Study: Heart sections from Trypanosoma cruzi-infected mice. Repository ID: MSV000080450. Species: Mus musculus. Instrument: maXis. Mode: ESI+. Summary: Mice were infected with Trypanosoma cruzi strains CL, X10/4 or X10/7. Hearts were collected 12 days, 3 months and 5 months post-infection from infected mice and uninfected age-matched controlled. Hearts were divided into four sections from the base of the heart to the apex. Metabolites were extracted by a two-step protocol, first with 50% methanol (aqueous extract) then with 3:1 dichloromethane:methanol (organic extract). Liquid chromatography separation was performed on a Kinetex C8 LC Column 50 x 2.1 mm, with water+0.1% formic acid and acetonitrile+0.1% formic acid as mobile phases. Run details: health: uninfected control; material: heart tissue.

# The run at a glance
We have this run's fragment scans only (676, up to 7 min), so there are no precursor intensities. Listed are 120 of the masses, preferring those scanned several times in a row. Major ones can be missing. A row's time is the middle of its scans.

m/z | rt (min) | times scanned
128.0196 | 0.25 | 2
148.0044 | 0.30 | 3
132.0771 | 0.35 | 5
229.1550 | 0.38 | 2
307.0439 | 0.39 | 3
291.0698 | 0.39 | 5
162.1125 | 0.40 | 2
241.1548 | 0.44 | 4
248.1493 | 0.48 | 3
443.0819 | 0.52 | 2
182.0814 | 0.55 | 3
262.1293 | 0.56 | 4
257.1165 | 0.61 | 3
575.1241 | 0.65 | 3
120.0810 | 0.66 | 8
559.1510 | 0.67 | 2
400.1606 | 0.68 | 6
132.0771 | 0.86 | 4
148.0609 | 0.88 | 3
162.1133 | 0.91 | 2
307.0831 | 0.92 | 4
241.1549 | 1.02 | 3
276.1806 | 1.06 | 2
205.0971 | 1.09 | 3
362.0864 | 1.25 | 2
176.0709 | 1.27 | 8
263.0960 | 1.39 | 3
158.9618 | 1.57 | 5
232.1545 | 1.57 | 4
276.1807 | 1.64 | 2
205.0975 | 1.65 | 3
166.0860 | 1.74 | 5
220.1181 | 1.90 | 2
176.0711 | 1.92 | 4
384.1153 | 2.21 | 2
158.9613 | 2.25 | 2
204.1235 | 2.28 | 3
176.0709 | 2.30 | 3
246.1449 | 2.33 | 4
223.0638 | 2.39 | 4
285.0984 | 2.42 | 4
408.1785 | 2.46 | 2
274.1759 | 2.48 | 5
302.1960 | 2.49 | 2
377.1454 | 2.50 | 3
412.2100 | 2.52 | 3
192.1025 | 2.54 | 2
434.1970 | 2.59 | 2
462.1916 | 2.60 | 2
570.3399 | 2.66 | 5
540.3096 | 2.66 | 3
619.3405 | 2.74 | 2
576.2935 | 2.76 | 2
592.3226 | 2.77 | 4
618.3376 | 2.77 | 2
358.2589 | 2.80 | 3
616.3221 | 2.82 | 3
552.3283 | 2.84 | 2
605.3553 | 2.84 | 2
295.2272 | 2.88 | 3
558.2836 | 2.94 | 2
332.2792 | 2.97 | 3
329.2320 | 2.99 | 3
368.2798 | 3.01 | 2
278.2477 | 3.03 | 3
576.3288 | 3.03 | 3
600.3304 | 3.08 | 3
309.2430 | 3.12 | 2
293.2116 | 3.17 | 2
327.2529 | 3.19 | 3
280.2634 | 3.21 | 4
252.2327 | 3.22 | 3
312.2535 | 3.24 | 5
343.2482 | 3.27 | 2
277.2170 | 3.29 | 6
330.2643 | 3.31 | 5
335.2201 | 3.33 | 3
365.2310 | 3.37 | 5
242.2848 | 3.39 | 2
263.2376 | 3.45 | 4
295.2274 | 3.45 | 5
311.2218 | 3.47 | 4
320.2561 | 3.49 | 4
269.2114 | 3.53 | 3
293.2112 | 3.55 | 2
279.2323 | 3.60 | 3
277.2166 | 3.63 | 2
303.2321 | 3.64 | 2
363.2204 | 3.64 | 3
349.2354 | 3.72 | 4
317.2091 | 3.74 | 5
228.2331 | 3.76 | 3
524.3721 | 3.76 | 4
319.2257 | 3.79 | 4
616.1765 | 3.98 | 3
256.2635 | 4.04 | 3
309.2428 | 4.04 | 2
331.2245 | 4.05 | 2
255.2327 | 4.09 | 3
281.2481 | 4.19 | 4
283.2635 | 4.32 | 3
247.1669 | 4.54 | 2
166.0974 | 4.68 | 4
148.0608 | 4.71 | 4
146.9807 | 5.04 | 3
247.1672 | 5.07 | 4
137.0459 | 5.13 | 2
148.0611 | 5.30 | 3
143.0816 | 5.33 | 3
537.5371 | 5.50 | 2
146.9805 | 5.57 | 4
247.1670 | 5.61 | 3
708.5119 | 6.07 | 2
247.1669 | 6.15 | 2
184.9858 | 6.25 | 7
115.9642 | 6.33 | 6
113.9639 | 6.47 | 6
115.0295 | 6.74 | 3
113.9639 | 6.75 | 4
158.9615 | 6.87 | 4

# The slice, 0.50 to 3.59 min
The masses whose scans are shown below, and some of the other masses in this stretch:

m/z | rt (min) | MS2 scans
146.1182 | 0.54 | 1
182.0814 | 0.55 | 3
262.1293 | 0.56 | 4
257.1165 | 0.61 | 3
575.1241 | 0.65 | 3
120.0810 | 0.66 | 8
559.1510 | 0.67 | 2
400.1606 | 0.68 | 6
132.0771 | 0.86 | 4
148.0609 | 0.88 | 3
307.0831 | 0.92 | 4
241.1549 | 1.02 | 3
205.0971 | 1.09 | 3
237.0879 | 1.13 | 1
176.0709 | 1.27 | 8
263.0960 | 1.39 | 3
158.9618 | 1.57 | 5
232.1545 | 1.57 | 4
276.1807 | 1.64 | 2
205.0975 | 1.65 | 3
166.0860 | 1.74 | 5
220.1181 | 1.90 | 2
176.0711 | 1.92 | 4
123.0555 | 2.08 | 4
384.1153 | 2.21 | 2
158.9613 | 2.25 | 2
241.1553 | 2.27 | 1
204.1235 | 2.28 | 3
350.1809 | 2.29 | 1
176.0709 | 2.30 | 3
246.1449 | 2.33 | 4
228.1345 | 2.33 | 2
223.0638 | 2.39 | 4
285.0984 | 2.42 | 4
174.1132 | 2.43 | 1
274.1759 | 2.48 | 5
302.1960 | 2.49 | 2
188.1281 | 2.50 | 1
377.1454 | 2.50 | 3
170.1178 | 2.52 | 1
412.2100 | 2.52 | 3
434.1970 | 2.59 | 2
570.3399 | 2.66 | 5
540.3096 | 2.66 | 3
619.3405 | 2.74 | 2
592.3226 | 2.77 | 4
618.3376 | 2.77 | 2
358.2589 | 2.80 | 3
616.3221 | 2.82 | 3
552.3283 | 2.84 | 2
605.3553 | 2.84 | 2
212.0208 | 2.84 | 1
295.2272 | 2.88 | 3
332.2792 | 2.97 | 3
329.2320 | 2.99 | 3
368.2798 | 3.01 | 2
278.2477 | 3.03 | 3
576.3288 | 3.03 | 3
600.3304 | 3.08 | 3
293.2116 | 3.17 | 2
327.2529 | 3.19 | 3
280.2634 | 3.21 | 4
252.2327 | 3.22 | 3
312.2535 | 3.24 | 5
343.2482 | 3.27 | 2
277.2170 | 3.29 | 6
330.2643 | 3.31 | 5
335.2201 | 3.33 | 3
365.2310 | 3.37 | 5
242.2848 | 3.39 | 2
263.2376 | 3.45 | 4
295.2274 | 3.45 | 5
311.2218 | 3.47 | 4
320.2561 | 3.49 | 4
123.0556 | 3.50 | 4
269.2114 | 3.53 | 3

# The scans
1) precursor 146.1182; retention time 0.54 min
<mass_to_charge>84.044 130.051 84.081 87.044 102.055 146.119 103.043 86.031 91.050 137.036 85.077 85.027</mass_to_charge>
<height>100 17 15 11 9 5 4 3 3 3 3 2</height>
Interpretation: Ion formula C7H16NO2+; adduct and structure open. (p = 1.00).
Fragment ions:
- m/z 84.044 C4H6NO+
- m/z 84.081 C5H10N+ loss of C2H6O2
- m/z 87.044 C4H7O2+ loss of C3H9N
- m/z 102.055 C4H8NO2+ loss of C3H8
- m/z 146.119 C7H16NO2+ precursor

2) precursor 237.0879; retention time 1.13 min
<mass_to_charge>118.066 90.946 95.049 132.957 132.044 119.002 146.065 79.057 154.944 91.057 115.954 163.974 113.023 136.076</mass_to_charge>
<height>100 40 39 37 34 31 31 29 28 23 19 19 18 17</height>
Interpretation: Tentative composition C11H13N2O4+. Much of the strong signal is not assigned to this ion.

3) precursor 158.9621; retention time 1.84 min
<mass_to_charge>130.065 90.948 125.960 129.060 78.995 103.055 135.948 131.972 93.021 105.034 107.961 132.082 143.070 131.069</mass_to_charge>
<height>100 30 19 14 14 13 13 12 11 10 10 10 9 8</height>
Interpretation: Likely salt cluster ion. A better scan would help confirm this. (p = 0.78)

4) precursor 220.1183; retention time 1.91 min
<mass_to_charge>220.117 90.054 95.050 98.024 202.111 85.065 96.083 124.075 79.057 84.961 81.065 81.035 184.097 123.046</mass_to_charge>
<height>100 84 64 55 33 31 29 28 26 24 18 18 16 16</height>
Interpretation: Tentatively pantothenic acid, CC(C)(CO)C(O)C(=O)NCCC(=O)O (C9H17NO5, [M+H]+). (p = 0.58).
Fragment ions:
- m/z 81.035 C5H5O+
- m/z 85.065 C5H9O+
- m/z 90.054 C3H8NO2+
- m/z 95.050 C6H7O+
- m/z 98.024 C4H4NO2+
- m/z 123.046 C7H7O2+
- m/z 124.075 C7H10NO+
- m/z 184.097 C9H14NO3+ loss of 2 H2O
- m/z 220.117 C9H18NO5+ precursor
Possible structures for C9H17NO5 [M+H]+ (probability):
- pantothenic acid, CC(C)(CO)C(O)C(=O)NCCC(=O)O, p=58%
- 3-[(2,4-dihydroxy-4-methylpentanoyl)amino]propanoic acid, CC(C)(O)CC(O)C(=O)NCCC(=O)O, p=7%
- something else, p=35%

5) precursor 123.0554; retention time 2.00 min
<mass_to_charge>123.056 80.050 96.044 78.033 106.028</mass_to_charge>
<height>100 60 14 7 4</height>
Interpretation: [M+H]+ of C6H6N2O, probably Nicotinamide, NC(=O)c1cccnc1. (p = 0.90). Class: Pyridines and derivatives.
Fragment ions:
- m/z 78.033 C5H4N+ loss of CH3NO
- m/z 80.050 C5H6N+ loss of HNCO
- m/z 96.044 C5H6NO+ loss of HCN
- m/z 106.028 C6H4NO+ loss of NH3
- m/z 123.056 C6H7N2O+ precursor
Possible structures for C6H6N2O [M+H]+ (probability):
- Nicotinamide, NC(=O)c1cccnc1, p=90%
- something else, p=10%

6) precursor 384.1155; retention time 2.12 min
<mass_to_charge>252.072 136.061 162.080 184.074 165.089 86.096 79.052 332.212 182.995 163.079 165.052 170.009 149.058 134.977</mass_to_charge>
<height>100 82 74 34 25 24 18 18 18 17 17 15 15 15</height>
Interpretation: Neutral losses: C5H8O4 to 252.072. Low-mass fragments fit 170.009 C6H4NO5+, 86.096 C5H12N+.

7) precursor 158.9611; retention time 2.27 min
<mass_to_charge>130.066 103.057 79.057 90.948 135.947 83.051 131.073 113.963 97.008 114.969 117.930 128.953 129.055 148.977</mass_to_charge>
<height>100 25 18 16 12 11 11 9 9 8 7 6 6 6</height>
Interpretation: Likely inorganic or metal-containing ion. A better scan would help confirm this. (p = 0.73)

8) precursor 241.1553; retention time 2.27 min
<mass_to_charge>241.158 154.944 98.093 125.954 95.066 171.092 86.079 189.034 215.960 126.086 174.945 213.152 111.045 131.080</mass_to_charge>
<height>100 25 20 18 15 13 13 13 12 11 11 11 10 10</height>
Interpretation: Low-mass fragments fit 131.080 C5H11N2O2+.

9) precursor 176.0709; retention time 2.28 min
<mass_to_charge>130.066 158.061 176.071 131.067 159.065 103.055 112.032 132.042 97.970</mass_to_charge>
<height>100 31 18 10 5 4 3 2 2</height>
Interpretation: C10H10NO2+; most likely C10H9NO2 as [M+H]+. No structure assigned. A better scan would help confirm this. (p = 0.90).
Fragment ions:
- m/z 130.066 C9H8N+ loss of CH2O2
- m/z 158.061 C10H8NO+ loss of H2O
- m/z 176.071 C10H10NO2+ precursor

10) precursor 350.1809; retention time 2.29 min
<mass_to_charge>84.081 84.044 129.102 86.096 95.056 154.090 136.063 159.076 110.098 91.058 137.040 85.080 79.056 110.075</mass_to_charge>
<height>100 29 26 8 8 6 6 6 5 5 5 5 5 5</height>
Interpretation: Low-mass fragments fit 110.098 C7H12N+, 86.096 C5H12N+, 84.081 C5H10N+. Commonly read as 84.081 (lysine or pipecolate immonium), though other structures fit.

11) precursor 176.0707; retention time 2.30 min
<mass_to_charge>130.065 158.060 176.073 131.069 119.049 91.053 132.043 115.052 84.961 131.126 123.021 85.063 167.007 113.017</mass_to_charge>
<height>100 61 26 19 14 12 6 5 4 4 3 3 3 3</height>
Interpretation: C10H10NO2+; most likely C10H9NO2 as [M+H]+. No structure assigned. A better scan would help confirm this. (p = 0.86).
Fragment ions:
- m/z 91.053 C7H7+ loss of C3H3NO2
- m/z 119.049 C8H7O+ loss of C2H3NO
- m/z 130.065 C9H8N+ loss of CH2O2
- m/z 158.060 C10H8NO+ loss of H2O

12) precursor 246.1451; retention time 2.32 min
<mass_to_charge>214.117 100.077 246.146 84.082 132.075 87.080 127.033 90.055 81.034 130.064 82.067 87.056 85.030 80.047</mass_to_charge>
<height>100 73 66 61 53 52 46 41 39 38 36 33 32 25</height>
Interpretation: Formula candidates: C10H20N3O4+ 0.44. Low-mass fragments fit 90.055 C3H8NO2+, 87.056 C3H7N2O+, 85.030 C4H5O2+, 84.082 C5H10N+, 82.067 C5H8N+. Commonly read as 84.082 (lysine or pipecolate immonium), though other structures fit.

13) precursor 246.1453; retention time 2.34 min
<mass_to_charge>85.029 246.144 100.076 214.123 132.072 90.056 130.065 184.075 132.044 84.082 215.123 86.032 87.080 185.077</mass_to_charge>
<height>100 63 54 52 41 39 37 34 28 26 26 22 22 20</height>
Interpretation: Low-mass fragments fit 90.056 C3H8NO2+, 85.029 C4H5O2+, 84.082 C5H10N+. Commonly read as 84.082 (lysine or pipecolate immonium), though other structures fit.

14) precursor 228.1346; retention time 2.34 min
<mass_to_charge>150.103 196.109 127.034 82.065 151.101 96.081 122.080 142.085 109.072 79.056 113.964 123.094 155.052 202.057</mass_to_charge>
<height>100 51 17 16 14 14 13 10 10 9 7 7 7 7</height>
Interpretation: Tentative composition C10H18N3O3+. A better scan would help confirm this. (p = 0.70).
Fragment ions:
- m/z 79.056 C6H7+
- m/z 82.065 C5H8N+
- m/z 96.081 C6H10N+
- m/z 122.080 C4H12NO3+
- m/z 150.103 C8H12N3+ loss of C2H6O3
- m/z 196.109 C9H14N3O2+ loss of CH4O

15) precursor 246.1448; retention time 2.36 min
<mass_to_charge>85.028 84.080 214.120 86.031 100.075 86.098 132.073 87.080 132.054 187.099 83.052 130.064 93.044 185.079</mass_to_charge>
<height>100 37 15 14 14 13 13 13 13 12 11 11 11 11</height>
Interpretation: Formula candidates: C10H20N3O4+ 0.24. Neutral losses: CH4O to 214.120. Low-mass fragments fit 86.098 C5H12N+, 84.080 C5H10N+. Commonly read as 84.080 (lysine or pipecolate immonium), though other structures fit.

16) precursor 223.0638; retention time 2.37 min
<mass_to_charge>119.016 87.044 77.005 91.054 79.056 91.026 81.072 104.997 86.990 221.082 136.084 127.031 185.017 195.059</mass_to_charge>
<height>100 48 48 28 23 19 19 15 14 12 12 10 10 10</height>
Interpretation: Tentative composition C8H15O5S+. (p = 0.57).
Fragment ions:
- m/z 77.005 C2H5OS+
- m/z 86.990 C3H3OS+
- m/z 87.044 C4H7O2+
- m/z 91.054 C7H7+
- m/z 119.016 C4H7O2S+
Possible structures for C8H14O5S [M+H]+ (probability):
- methyl 3-(3-methoxy-3-oxopropyl)sulfinylpropanoate, COC(=O)CCS(=O)CCC(=O)OC, p=21%
- something else, p=79%

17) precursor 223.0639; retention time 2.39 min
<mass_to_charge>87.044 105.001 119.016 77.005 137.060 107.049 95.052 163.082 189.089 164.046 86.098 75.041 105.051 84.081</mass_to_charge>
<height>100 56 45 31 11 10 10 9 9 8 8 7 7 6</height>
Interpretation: Tentative composition C8H15O5S+. The call may need more than this one scan. (p = 0.59).
Fragment ions:
- m/z 77.005 C2H5OS+
- m/z 87.044 C4H7O2+
- m/z 105.001 C3H5O2S+
- m/z 107.049 C7H7O+
- m/z 119.016 C4H7O2S+
- m/z 137.060 C8H9O2+
Possible structures for C8H14O5S [M+H]+ (probability):
- methyl 3-(3-methoxy-3-oxopropyl)sulfinylpropanoate, COC(=O)CCS(=O)CCC(=O)OC, p=28%
- something else, p=72%

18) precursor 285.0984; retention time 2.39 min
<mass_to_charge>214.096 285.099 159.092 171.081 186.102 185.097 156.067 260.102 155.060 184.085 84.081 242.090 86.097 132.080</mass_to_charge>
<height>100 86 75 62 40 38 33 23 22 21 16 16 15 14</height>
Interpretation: Formula candidates: C14H13N4O3+ 0.50. Low-mass fragments fit 86.097 C5H12N+, 84.081 C5H10N+. Commonly read as 86.097 (leucine or isoleucine immonium), 84.081 (lysine or pipecolate immonium), though other structures fit.

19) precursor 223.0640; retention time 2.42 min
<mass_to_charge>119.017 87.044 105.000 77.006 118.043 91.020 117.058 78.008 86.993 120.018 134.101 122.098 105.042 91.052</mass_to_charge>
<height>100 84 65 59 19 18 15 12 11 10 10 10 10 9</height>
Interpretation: Tentative composition C8H15O5S+. (p = 0.59).
Fragment ions:
- m/z 77.006 C2H5OS+
- m/z 87.044 C4H7O2+
- m/z 91.020 C3H7OS+
- m/z 105.000 C3H5O2S+
- m/z 119.017 C4H7O2S+
Possible structures for C8H14O5S [M+H]+ (probability):
- methyl 3-(3-methoxy-3-oxopropyl)sulfinylpropanoate, COC(=O)CCS(=O)CCC(=O)OC, p=38%
- something else, p=62%

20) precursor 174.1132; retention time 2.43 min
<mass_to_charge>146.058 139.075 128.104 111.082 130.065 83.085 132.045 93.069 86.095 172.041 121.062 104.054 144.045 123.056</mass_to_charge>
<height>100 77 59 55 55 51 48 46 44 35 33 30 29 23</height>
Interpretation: C8H16NO3+; most likely C8H15NO3 as [M+H]+. No structure assigned. Much of the strong signal is not assigned to this ion.

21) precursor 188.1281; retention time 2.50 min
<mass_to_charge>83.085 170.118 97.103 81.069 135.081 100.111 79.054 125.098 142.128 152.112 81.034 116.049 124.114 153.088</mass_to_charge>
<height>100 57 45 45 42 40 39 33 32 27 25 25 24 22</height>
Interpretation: Ion formula C9H18NO3+; adduct and structure open. (p = 0.99).
Fragment ions:
- m/z 79.054 C6H7+
- m/z 81.034 C5H5O+
- m/z 81.069 C6H9+
- m/z 83.085 C6H11+
- m/z 100.111 C6H14N+ loss of C3H4O3
- m/z 124.114 C8H14N+ loss of CH2O2 + H2O
- m/z 125.098 C8H13O+ loss of CH5NO2
- m/z 135.081 C9H11O+ loss of 2 H2O + NH3
- m/z 170.118 C9H16NO2+ loss of H2O
Possible structures for C9H17NO3 [M+H]+ (probability):
- 8-amino-7-oxononanoic acid, CC(N)C(=O)CCCCCC(=O)O, p=10%
- 9-amino-9-oxononanoic acid, NC(=O)CCCCCCCC(=O)O, p=6%
- 9-amino-8-oxononanoic acid, NCC(=O)CCCCCCC(=O)O, p=3%
- something else, p=81%

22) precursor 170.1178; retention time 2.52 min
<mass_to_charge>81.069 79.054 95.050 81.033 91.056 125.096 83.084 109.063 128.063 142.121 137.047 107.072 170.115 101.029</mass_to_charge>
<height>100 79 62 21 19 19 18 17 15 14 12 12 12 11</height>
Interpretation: Ion formula C9H16NO2+; adduct and structure open. Possibly formed in the source. (p = 0.98).
Fragment ions:
- m/z 79.054 C6H7+ loss of C3H9NO2
- m/z 81.033 C5H5O+ loss of C4H11NO
- m/z 81.069 C6H9+ loss of C3H7NO2
- m/z 83.084 C6H11+ loss of C3H5NO2
- m/z 95.050 C6H7O+ loss of C3H9NO
- m/z 125.096 C8H13O+ loss of CH3NO
- m/z 142.121 C8H16NO+ loss of CO

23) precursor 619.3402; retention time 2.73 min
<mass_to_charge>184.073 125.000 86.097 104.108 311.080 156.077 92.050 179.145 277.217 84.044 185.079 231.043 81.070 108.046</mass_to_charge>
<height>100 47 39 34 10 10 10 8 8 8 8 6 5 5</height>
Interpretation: Low-mass fragments fit 104.108 C5H14NO+, 92.050 C6H6N+, 86.097 C5H12N+. Commonly read as 104.108 (choline), though other structures fit.

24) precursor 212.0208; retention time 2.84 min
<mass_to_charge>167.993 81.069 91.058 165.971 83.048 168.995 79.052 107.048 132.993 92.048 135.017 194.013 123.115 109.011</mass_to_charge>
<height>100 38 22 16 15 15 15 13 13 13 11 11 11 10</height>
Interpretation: C9H10NOS2+; most likely C9H9NOS2 as [M+H]+. No structure assigned. (p = 0.87).
Fragment ions:
- m/z 81.069 C6H9+
- m/z 83.048 C5H7O+
- m/z 107.048 C7H7O+
- m/z 109.011 C6H5S+
- m/z 167.993 C7H6NS2+ loss of C2H4O
Possible structures for C9H9NOS2 [M+H]+ (probability):
- 2-(1,3-benzothiazol-2-ylsulfanyl)ethanol, OCCSc1nc2ccccc2s1, p=34%
- 1-(1,3-benzothiazol-2-ylsulfanyl)ethanol, CC(O)Sc1nc2ccccc2s1, p=10%
- something else, p=56%

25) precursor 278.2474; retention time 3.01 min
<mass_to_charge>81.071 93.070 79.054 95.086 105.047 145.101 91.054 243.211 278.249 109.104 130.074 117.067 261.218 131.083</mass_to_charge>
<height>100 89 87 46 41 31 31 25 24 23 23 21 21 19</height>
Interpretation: Tentatively the lipid FA 18:3 amide (C18H31NO, [M+H]+). (p = 0.58).
Fragment ions:
- m/z 79.054 C6H7+
- m/z 81.071 C6H9+
- m/z 91.054 C7H7+
- m/z 93.070 C7H9+
- m/z 95.086 C7H11+
- m/z 145.101 C11H13+
- m/z 243.211 C18H27+ loss of H2O + NH3
- m/z 278.249 C18H32NO+ precursor

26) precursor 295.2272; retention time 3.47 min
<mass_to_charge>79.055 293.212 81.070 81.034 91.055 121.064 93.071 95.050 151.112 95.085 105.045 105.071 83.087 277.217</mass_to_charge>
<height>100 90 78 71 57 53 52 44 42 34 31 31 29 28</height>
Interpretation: Ion formula C18H31O3+; adduct and structure open. (p = 1.00).
Fragment ions:
- m/z 79.055 C6H7+
- m/z 81.034 C5H5O+
- m/z 81.070 C6H9+
- m/z 83.087 C6H11+
- m/z 91.055 C7H7+
- m/z 93.071 C7H9+
- m/z 95.050 C6H7O+
- m/z 95.085 C7H11+
- m/z 105.071 C8H9+
- m/z 121.064 C8H9O+
- m/z 151.112 C10H15O+
- m/z 277.217 C18H29O2+ loss of H2O

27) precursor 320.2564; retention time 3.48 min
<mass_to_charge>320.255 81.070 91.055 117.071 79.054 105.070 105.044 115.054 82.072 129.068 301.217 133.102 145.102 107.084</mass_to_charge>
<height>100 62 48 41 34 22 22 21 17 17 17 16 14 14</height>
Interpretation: Ion formula C20H34NO2+; adduct and structure open. (p = 0.94).
Fragment ions:
- m/z 79.054 C6H7+
- m/z 81.070 C6H9+
- m/z 91.055 C7H7+
- m/z 105.070 C8H9+
- m/z 115.054 C9H7+
- m/z 117.071 C9H9+
- m/z 133.102 C10H13+
- m/z 145.102 C11H13+
- m/z 320.255 C20H34NO2+ precursor

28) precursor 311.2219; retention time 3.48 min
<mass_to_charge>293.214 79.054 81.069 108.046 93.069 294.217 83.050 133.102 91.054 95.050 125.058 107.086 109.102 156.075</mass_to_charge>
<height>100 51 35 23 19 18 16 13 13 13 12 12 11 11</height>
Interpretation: Tentative composition C18H31O4+. (p = 0.90).
Fragment ions:
- m/z 79.054 C6H7+
- m/z 81.069 C6H9+
- m/z 83.050 C5H7O+
- m/z 91.054 C7H7+
- m/z 93.069 C7H9+
- m/z 95.050 C6H7O+
- m/z 107.086 C8H11+
- m/z 109.102 C8H13+
- m/z 133.102 C10H13+
- m/z 293.214 C18H29O3+ loss of H2O

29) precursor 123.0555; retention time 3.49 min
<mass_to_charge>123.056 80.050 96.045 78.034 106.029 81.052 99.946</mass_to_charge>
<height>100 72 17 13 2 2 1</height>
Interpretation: [M+H]+ of C6H6N2O: Nicotinamide, NC(=O)c1cccnc1. (p = 0.90). Class: Pyridines and derivatives.
Fragment ions:
- m/z 78.034 C5H4N+ loss of CH3NO
- m/z 80.050 C5H6N+ loss of HNCO
- m/z 96.045 C5H6NO+ loss of HCN
- m/z 123.056 C6H7N2O+ precursor
Possible structures for C6H6N2O [M+H]+ (probability):
- Nicotinamide, NC(=O)c1cccnc1, p=90%
- something else, p=10%

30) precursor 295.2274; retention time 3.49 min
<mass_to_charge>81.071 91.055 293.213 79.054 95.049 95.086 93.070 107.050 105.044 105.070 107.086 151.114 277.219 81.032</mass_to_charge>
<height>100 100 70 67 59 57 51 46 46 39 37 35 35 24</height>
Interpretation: Ion formula C18H31O3+; adduct and structure open. (p = 1.00).
Fragment ions:
- m/z 79.054 C6H7+
- m/z 81.032 C5H5O+
- m/z 81.071 C6H9+
- m/z 91.055 C7H7+
- m/z 93.070 C7H9+
- m/z 95.049 C6H7O+
- m/z 95.086 C7H11+
- m/z 105.070 C8H9+
- m/z 107.050 C7H7O+
- m/z 107.086 C8H11+
- m/z 277.219 C18H29O2+ loss of H2O

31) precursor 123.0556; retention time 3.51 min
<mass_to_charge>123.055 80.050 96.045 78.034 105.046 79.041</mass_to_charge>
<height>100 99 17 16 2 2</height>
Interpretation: [M+H]+ of C6H6N2O: Nicotinamide, NC(=O)c1cccnc1. (p = 0.90). Class: Pyridines and derivatives.
Fragment ions:
- m/z 78.034 C5H4N+ loss of CH3NO
- m/z 80.050 C5H6N+ loss of HNCO
- m/z 96.045 C5H6NO+ loss of HCN
- m/z 123.055 C6H7N2O+ precursor
Possible structures for C6H6N2O [M+H]+ (probability):
- Nicotinamide, NC(=O)c1cccnc1, p=90%
- something else, p=10%

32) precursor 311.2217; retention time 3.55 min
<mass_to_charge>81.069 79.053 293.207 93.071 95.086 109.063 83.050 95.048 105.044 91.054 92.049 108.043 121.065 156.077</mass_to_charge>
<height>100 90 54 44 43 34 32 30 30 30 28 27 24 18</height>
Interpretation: Ion formula C18H31O4+; adduct and structure open. (p = 0.98).
Fragment ions:
- m/z 79.053 C6H7+
- m/z 81.069 C6H9+
- m/z 83.050 C5H7O+
- m/z 91.054 C7H7+
- m/z 93.071 C7H9+
- m/z 95.048 C6H7O+
- m/z 95.086 C7H11+
- m/z 121.065 C8H9O+

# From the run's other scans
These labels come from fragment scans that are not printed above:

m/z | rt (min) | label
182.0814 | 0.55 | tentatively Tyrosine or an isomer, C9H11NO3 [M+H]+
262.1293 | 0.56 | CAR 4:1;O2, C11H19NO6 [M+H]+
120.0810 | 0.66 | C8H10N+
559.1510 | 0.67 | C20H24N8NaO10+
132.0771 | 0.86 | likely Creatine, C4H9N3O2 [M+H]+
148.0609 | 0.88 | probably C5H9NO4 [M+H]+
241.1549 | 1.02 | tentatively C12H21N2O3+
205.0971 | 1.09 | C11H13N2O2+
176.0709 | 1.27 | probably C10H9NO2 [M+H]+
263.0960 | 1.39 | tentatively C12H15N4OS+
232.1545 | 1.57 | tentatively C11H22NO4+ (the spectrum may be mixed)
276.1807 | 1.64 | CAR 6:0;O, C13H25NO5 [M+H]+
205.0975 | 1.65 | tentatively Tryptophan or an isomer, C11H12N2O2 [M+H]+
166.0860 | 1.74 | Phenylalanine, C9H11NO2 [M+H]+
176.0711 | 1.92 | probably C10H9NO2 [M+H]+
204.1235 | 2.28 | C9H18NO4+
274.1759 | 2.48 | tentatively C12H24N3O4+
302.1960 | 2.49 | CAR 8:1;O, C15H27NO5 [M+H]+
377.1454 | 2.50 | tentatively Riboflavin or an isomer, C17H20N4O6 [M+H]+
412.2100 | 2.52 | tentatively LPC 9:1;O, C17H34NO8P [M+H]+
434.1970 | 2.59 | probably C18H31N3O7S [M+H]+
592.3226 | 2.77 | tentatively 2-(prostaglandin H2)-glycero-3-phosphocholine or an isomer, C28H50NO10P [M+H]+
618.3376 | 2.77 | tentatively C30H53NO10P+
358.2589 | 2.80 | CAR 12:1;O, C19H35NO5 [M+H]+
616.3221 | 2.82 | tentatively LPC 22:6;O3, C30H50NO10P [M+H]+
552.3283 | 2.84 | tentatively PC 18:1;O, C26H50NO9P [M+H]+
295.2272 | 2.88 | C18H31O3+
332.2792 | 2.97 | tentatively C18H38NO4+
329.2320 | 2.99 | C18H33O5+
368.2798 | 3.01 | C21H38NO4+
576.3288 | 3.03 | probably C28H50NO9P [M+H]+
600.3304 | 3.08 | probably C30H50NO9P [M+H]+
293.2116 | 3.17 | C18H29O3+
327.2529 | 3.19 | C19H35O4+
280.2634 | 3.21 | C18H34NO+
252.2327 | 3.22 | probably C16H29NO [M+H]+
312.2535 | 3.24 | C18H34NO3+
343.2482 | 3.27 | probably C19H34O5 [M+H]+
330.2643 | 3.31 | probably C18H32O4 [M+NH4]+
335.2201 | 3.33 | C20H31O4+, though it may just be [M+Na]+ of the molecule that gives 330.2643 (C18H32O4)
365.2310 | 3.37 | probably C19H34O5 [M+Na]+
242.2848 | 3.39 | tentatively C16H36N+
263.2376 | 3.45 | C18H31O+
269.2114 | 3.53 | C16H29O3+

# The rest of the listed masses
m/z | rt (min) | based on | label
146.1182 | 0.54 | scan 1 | C7H16NO2+
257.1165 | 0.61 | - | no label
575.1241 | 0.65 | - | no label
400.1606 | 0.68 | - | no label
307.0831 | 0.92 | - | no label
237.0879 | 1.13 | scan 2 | tentatively C11H13N2O4+ (the spectrum may be mixed)
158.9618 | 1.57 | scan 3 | probably a salt cluster ion
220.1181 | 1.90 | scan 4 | tentatively pantothenic acid, C9H17NO5 [M+H]+
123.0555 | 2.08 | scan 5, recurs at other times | likely Nicotinamide, C6H6N2O [M+H]+ (perhaps background, or a peak's tail)
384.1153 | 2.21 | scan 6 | no label
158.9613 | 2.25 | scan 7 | probably an inorganic or metal-containing ion
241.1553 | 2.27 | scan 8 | no label
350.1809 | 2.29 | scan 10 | no label
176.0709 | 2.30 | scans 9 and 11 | probably C10H9NO2 [M+H]+
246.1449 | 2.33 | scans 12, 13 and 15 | no label
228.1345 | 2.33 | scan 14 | tentatively C10H18N3O3+
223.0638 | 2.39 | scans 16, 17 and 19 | tentatively C8H15O5S+
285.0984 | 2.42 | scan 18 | no label
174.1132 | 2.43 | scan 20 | probably C8H15NO3 [M+H]+ (the spectrum may be mixed)
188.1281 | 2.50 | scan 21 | C9H18NO3+
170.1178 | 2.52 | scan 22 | C9H16NO2+
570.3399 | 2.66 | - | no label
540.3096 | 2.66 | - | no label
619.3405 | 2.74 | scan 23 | no label
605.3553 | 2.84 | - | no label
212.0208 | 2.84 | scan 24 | probably C9H9NOS2 [M+H]+
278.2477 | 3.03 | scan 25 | tentatively FA 18:3 amide, C18H31NO [M+H]+
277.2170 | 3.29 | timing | probably [M+H-2H2O]+ of the molecule that gives 330.2643 (C18H32O4)
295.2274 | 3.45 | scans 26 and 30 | C18H31O3+
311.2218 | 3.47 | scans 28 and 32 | tentatively C18H31O4+
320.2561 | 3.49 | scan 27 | C20H34NO2+
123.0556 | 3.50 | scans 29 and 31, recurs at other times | Nicotinamide, C6H6N2O [M+H]+ (perhaps background, or a peak's tail)

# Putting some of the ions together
- At 3.31 min, 2 masses probably come from one molecule, C18H32O4: 330.2643 [M+NH4]+ and 277.2170 [M+H-2H2O]+.